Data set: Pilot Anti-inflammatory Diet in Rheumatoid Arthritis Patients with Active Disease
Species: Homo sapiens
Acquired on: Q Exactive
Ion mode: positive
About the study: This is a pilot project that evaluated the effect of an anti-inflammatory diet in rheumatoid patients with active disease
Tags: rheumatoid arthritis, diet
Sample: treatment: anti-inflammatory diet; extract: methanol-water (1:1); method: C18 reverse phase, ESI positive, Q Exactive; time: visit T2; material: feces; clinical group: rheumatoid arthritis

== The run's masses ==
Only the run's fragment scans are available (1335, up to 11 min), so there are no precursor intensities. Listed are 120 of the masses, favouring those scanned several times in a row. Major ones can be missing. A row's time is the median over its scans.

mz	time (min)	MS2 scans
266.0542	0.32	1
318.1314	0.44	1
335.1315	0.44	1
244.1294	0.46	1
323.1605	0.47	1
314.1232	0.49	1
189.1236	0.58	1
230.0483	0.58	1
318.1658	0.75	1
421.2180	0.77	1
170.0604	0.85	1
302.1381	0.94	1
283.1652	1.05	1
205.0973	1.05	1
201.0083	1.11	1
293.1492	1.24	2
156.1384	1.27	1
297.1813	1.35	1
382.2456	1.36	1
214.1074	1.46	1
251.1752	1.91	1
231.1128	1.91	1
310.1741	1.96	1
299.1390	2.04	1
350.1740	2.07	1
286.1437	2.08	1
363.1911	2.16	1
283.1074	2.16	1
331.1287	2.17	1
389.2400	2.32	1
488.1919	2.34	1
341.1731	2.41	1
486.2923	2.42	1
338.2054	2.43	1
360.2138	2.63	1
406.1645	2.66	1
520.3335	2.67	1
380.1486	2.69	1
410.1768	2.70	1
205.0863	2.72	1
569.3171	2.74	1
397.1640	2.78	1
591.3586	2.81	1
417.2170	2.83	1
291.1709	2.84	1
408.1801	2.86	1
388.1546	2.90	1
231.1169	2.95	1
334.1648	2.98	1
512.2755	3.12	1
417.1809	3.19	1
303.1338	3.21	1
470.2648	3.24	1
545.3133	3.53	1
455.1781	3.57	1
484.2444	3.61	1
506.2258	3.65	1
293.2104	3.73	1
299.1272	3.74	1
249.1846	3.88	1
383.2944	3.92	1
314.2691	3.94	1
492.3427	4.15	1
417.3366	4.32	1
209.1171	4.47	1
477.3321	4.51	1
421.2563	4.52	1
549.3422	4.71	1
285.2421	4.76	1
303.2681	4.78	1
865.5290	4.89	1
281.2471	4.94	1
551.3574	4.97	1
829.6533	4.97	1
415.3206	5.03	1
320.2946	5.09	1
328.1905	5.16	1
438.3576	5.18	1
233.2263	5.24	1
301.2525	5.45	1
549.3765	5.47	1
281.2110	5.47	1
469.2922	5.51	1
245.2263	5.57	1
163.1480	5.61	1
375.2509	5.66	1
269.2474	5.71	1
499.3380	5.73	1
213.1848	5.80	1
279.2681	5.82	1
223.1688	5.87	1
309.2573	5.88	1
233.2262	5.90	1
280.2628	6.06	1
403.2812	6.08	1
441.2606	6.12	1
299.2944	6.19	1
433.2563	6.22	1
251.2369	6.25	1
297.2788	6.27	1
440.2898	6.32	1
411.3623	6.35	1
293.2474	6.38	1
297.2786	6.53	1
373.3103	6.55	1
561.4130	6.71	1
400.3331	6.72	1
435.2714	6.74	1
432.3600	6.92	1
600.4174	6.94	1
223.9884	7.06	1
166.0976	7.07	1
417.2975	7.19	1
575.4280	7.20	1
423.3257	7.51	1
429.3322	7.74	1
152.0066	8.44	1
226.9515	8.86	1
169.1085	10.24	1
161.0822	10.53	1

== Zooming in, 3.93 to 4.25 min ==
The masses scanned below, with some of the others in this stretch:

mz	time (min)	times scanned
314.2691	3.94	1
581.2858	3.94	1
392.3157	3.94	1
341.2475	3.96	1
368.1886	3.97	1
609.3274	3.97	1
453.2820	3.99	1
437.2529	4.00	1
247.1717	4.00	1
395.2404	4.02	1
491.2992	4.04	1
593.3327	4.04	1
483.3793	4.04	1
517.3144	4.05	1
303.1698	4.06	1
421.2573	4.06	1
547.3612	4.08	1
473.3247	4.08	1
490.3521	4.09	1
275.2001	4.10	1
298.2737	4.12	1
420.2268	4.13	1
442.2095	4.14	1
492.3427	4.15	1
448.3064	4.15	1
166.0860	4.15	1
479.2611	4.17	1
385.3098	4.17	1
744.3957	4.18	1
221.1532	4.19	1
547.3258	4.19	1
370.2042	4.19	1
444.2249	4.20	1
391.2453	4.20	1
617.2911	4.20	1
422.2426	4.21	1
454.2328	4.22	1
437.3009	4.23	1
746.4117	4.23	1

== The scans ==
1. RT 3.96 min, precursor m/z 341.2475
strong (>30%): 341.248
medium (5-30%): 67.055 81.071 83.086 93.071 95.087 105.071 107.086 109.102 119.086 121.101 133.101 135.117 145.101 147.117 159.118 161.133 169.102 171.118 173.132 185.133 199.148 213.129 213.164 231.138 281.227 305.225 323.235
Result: Ion C23H33O2+, likely [M+H-2H2O]+ of C23H36O4; structure open. Confidence 0.83. Class: Steroids and steroid derivatives.
Candidates for C23H36O4 [M+H-2H2O]+, with the chance of each:
  8% CC(CC(=O)O)C1CCC2C3C=CC4CC(O)CCC4(C)C3CC(O)C12C
  3% CC(CC(=O)O)C1C=CC2C3C(O)CC4CC(O)CCC4(C)C3CCC12C (in silico)
  89% not listed
Fragment ions:
  67.055 C5H7+
  81.071 C6H9+
  83.086 C6H11+
  93.071 C7H9+
  95.087 C7H11+
  105.071 C8H9+
  107.086 C8H11+
  109.102 C8H13+
  119.086 C9H11+
  121.101 C9H13+
  133.101 C10H13+
  135.117 C10H15+
  145.101 C11H13+
  147.117 C11H15+
  159.118 C12H15+
  161.133 C12H17+
  169.102 C13H13+
  171.118 C13H15+
  173.132 C13H17+
  185.133 C14H17+
  199.148 C15H19+
  213.129 C15H17O+
  213.164 C16H21+
  231.138 C15H19O2+
  281.227 C21H29+ (C2H4O2 lost)
  341.248 C23H33O2+ (precursor)

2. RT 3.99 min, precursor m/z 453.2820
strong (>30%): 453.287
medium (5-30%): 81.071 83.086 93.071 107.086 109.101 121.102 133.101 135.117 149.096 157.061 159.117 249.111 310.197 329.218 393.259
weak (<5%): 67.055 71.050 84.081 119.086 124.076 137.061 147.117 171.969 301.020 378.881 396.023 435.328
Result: By mass alone: 159.117 C12H15+, 157.061 C6H9N2O3+, 147.117 C11H15+, 137.061 C8H9O2+, 135.117 C10H15+, 133.101 C10H13+, 124.076 C7H10NO+, 121.102 C9H13+, 119.086 C9H11+, 109.101 C8H13+, 107.086 C8H11+, 93.071 C7H9+, 84.081 C5H10N+, 83.086 C6H11+, 81.071 C6H9+, 71.050 C4H7O+, 67.055 C5H7+. Often a marker: 84.081 (lysine or pipecolate immonium); isomers are possible.

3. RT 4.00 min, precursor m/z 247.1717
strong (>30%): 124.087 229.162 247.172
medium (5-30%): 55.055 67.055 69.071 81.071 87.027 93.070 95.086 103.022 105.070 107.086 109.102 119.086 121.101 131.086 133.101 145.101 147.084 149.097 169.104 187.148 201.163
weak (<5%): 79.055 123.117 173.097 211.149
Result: The ion at 124.087 would be the monomer if this is a proton-bound dimer. Neutral losses: H2O to 229.162. By mass alone: 95.086 C7H11+, 81.071 C6H9+, 79.055 C6H7+, 69.071 C5H9+, 67.055 C5H7+, 55.055 C4H7+.

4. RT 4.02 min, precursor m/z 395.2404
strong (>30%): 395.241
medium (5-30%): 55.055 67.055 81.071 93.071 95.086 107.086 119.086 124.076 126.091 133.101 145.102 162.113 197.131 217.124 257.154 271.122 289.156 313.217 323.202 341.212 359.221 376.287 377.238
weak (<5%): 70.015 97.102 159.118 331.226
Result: Best ion formula, uncertain: C20H36NaO6+.

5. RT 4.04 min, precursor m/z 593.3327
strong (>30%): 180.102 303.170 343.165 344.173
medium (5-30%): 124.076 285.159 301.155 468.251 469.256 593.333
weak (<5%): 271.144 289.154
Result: Tentatively Urobilinogen, CCC1=C(C)C(Cc2[nH]c(Cc3[nH]c(CC4NC(=O)C(C)=C4CC)c(C)c3CCC(=O)O)c(CCC(=O)O)c2C)NC1=O (C33H44N4O6, [M+H]+). Confidence 0.59. Class: Tetrapyrroles and derivatives.
Candidates for C33H44N4O6 [M+H]+, with the chance of each:
  59% Urobilinogen, CCC1=C(C)C(Cc2[nH]c(Cc3[nH]c(CC4NC(=O)C(C)=C4CC)c(C)c3CCC(=O)O)c(CCC(=O)O)c2C)NC1=O
  5% CCC=C(C)C(Cc1[nH]c(C=C2N=C(CC3NC(=O)C(C)=C3CC)C(C)=C2CCC(=O)O)c(CCC(=O)O)c1C)NC=O
  36% not listed
Fragment ions:
  124.076 C7H10NO+
  180.102 C10H14NO2+
  285.159 C17H21N2O2+
  301.155 C17H21N2O3+
  303.170 C17H23N2O3+
  343.165 C19H23N2O4+
  344.173 C19H24N2O4+•
  468.251 C26H34N3O5+
  593.333 C33H45N4O6+ (precursor)

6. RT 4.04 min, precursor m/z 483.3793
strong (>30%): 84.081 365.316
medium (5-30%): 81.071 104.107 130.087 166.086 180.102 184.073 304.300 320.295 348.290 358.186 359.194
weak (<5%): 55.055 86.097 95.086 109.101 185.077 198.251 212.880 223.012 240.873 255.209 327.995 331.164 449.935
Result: Candidate ion formulas, none certain: C27H51N2O5+ 0.71. Assuming C27H51N2O5+: fragments: 365.316 C22H41N2O2+, 348.290 C22H38NO2+, 320.295 C21H38NO+, 304.300 C21H38N+, 180.102 C10H14NO2+, 166.086 C9H12NO2+, 130.087 C6H12NO2+, 104.107 C5H14NO+, 95.086 C7H11+, 86.097 C5H12N+, 84.081 C5H10N+, 81.071 C6H9+.

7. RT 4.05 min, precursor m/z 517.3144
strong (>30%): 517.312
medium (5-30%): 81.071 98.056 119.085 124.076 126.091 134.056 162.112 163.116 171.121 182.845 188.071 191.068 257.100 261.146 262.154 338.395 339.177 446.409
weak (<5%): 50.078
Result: Best ion formula, uncertain: C28H46NaO7+. A better scan would help confirm this.

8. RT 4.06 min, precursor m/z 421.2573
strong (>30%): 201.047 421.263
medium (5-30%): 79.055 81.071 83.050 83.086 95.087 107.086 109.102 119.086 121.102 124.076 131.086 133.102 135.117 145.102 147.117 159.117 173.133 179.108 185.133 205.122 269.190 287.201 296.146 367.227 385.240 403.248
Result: Neutral losses: H2O to 403.248, 3 H2O to 367.227. By mass alone: 173.133 C13H17+, 159.117 C12H15+, 147.117 C11H15+, 145.102 C11H13+, 135.117 C10H15+, 133.102 C10H13+, 131.086 C10H11+, 124.076 C7H10NO+, 121.102 C9H13+, 119.086 C9H11+, 109.102 C8H13+, 107.086 C8H11+, 83.086 C6H11+, 83.050 C5H7O+, 81.071 C6H9+.

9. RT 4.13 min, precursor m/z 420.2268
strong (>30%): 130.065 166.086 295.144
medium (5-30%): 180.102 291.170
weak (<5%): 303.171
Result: Best ion formula, uncertain: C25H30N3O3+. Confidence 0.61.
Fragment ions:
  130.065 C9H8N+
  166.086 C9H12NO2+
  180.102 C10H14NO2+
  291.170 C16H23N2O3+
  295.144 C18H19N2O2+

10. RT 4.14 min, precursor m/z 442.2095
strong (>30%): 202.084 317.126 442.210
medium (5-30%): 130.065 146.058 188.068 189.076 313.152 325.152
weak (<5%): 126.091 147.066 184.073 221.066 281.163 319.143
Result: Ion C25H29N3NaO3+, likely [M+Na]+ of C25H29N3O3; structure open. Confidence 0.78.
Fragment ions:
  130.065 C9H8N+
  146.058 C7H9NNaO+
  188.068 C9H11NNaO2+
  189.076 C9H12NNaO2+•
  202.084 C10H13NNaO2+
  281.163 C16H22N2NaO+
  313.152 C16H22N2NaO3+
  317.126 C18H18N2NaO2+
  325.152 C17H22N2NaO3+
  442.210 C25H29N3NaO3+ (precursor)

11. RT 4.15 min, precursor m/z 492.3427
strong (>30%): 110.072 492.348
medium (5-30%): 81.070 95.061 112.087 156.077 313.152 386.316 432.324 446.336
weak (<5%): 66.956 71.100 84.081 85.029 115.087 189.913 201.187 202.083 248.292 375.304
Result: Neutral losses: C2H4O2 to 432.324. Candidate ion formulas, none certain: C27H46N3O5+ 0.76. The first would be C27H45N3O5 as [M+H]+. Assuming C27H46N3O5+: peaks explained: 432.324 C25H42N3O3+, 386.316 C24H40N3O+, 202.083 C7H12N3O4+, 156.077 C6H10N3O2+, 115.087 C5H11N2O+, 112.087 C5H10N3+, 110.072 C5H8N3+, 95.061 C5H7N2+, 85.029 C4H5O2+, 84.081 C5H10N+, 81.070 C6H9+.

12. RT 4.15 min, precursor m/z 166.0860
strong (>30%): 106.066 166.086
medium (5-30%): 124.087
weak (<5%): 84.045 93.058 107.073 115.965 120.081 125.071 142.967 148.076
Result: Best ion formula, uncertain: C9H12NO2+. May be an in-source fragment. Confidence 0.52.
Fragment ions:
  84.045 C4H6NO+ (C5H6O lost)
  106.066 C7H8N+ (C2H4O2 lost)
  107.073 C7H9N+•
  120.081 C8H10N+ (CH2O2 lost)
  148.076 C9H10NO+ (H2O lost)
  166.086 C9H12NO2+ (precursor)

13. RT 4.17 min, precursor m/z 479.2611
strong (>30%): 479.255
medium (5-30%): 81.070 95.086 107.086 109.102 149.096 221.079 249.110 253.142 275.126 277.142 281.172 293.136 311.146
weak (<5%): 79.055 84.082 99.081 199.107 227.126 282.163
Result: By mass alone: 109.102 C8H13+, 107.086 C8H11+, 99.081 C6H11O+, 95.086 C7H11+, 81.070 C6H9+, 79.055 C6H7+.

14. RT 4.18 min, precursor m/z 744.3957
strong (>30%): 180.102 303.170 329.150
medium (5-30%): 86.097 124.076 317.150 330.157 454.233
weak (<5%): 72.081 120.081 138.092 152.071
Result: By mass alone: 124.076 C7H10NO+, 86.097 C5H12N+.

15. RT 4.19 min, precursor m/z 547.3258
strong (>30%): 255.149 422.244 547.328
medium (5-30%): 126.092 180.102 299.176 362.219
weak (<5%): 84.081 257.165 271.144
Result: Best ion formula, uncertain: C32H43N4O4+. A better scan would help confirm this. Confidence 0.79.
Fragment ions:
  126.092 C7H12NO+
  180.102 C10H14NO2+
  255.149 C16H19N2O+
  257.165 C16H21N2O+
  299.176 C18H23N2O2+
  422.244 C25H32N3O3+
  547.328 C32H43N4O4+ (precursor)

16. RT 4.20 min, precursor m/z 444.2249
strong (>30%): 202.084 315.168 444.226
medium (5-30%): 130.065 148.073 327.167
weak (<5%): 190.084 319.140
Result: Best ion formula, uncertain: C25H31N3NaO3+. Confidence 0.89. Class: Indoles and derivatives.
Fragment ions:
  130.065 C9H8N+
  148.073 C7H11NNaO+
  190.084 C9H13NNaO2+
  202.084 C10H13NNaO2+
  315.168 C16H24N2NaO3+
  327.167 C17H24N2NaO3+
  444.226 C25H31N3NaO3+ (precursor)

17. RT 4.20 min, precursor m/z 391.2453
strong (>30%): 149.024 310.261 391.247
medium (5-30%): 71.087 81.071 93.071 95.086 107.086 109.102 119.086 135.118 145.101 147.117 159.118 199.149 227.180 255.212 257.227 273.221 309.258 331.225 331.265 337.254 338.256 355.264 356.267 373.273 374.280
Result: Best ion formula, uncertain: C21H36NaO5+. Confidence 0.55.
Fragment ions:
  71.087 C5H11+
  81.071 C6H9+
  93.071 C7H9+
  95.086 C7H11+
  107.086 C8H11+
  109.102 C8H13+
  119.086 C9H11+
  135.118 C10H15+
  145.101 C11H13+
  147.117 C11H15+
  149.024 C8H5O3+
  159.118 C12H15+
  199.149 C15H19+
  255.212 C19H27+
  257.227 C19H29+
  273.221 C19H29O+
  331.225 C19H32NaO3+ (C2H4O2 lost)
  391.247 C21H36NaO5+ (precursor)

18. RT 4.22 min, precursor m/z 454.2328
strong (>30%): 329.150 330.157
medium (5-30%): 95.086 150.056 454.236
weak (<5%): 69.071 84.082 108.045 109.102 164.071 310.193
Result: By mass alone: 95.086 C7H11+. Candidate ion formulas, none certain: C25H32N3O5+ 0.31.

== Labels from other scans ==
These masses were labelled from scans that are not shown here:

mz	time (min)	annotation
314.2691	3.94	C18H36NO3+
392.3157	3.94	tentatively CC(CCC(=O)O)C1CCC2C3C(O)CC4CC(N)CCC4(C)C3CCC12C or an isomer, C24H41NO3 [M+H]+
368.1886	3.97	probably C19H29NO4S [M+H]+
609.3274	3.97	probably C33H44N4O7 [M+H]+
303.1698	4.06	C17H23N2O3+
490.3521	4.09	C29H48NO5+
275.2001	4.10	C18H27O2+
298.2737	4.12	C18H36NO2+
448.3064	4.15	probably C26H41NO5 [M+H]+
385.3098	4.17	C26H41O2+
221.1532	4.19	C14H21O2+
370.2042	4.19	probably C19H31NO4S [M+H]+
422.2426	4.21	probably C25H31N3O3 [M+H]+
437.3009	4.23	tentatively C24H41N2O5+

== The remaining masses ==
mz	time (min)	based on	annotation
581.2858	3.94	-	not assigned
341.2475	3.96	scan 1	probably C23H36O4 [M+H-2H2O]+
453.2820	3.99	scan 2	not assigned
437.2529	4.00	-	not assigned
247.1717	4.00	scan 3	not assigned
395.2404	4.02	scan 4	tentatively C20H36NaO6+
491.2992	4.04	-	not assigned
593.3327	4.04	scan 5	tentatively Urobilinogen, C33H44N4O6 [M+H]+
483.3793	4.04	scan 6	not assigned
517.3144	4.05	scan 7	tentatively C28H46NaO7+
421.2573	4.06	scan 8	not assigned
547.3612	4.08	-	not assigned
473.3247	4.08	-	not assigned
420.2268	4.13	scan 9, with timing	probably [M+H]+ of the molecule that gives 442.2095 (C25H29N3O3)
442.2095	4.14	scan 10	probably C25H29N3O3 [M+Na]+
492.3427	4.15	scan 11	not assigned
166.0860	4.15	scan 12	tentatively C9H12NO2+
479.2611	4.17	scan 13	not assigned
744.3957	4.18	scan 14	not assigned
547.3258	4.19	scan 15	tentatively C32H43N4O4+
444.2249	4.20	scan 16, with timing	probably [M+Na]+ of the molecule that gives 422.2426 (C25H31N3O3)
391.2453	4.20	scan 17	tentatively C21H36NaO5+
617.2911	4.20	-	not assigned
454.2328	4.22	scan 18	not assigned
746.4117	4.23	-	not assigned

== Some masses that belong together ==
- At 4.14 min, 2 masses probably come from one molecule, C25H29N3O3: 442.2095 [M+Na]+ and 420.2268 [M+H]+.
- At 4.21 min, 2 masses probably come from one molecule, C25H31N3O3: 422.2426 [M+H]+ and 444.2249 [M+Na]+.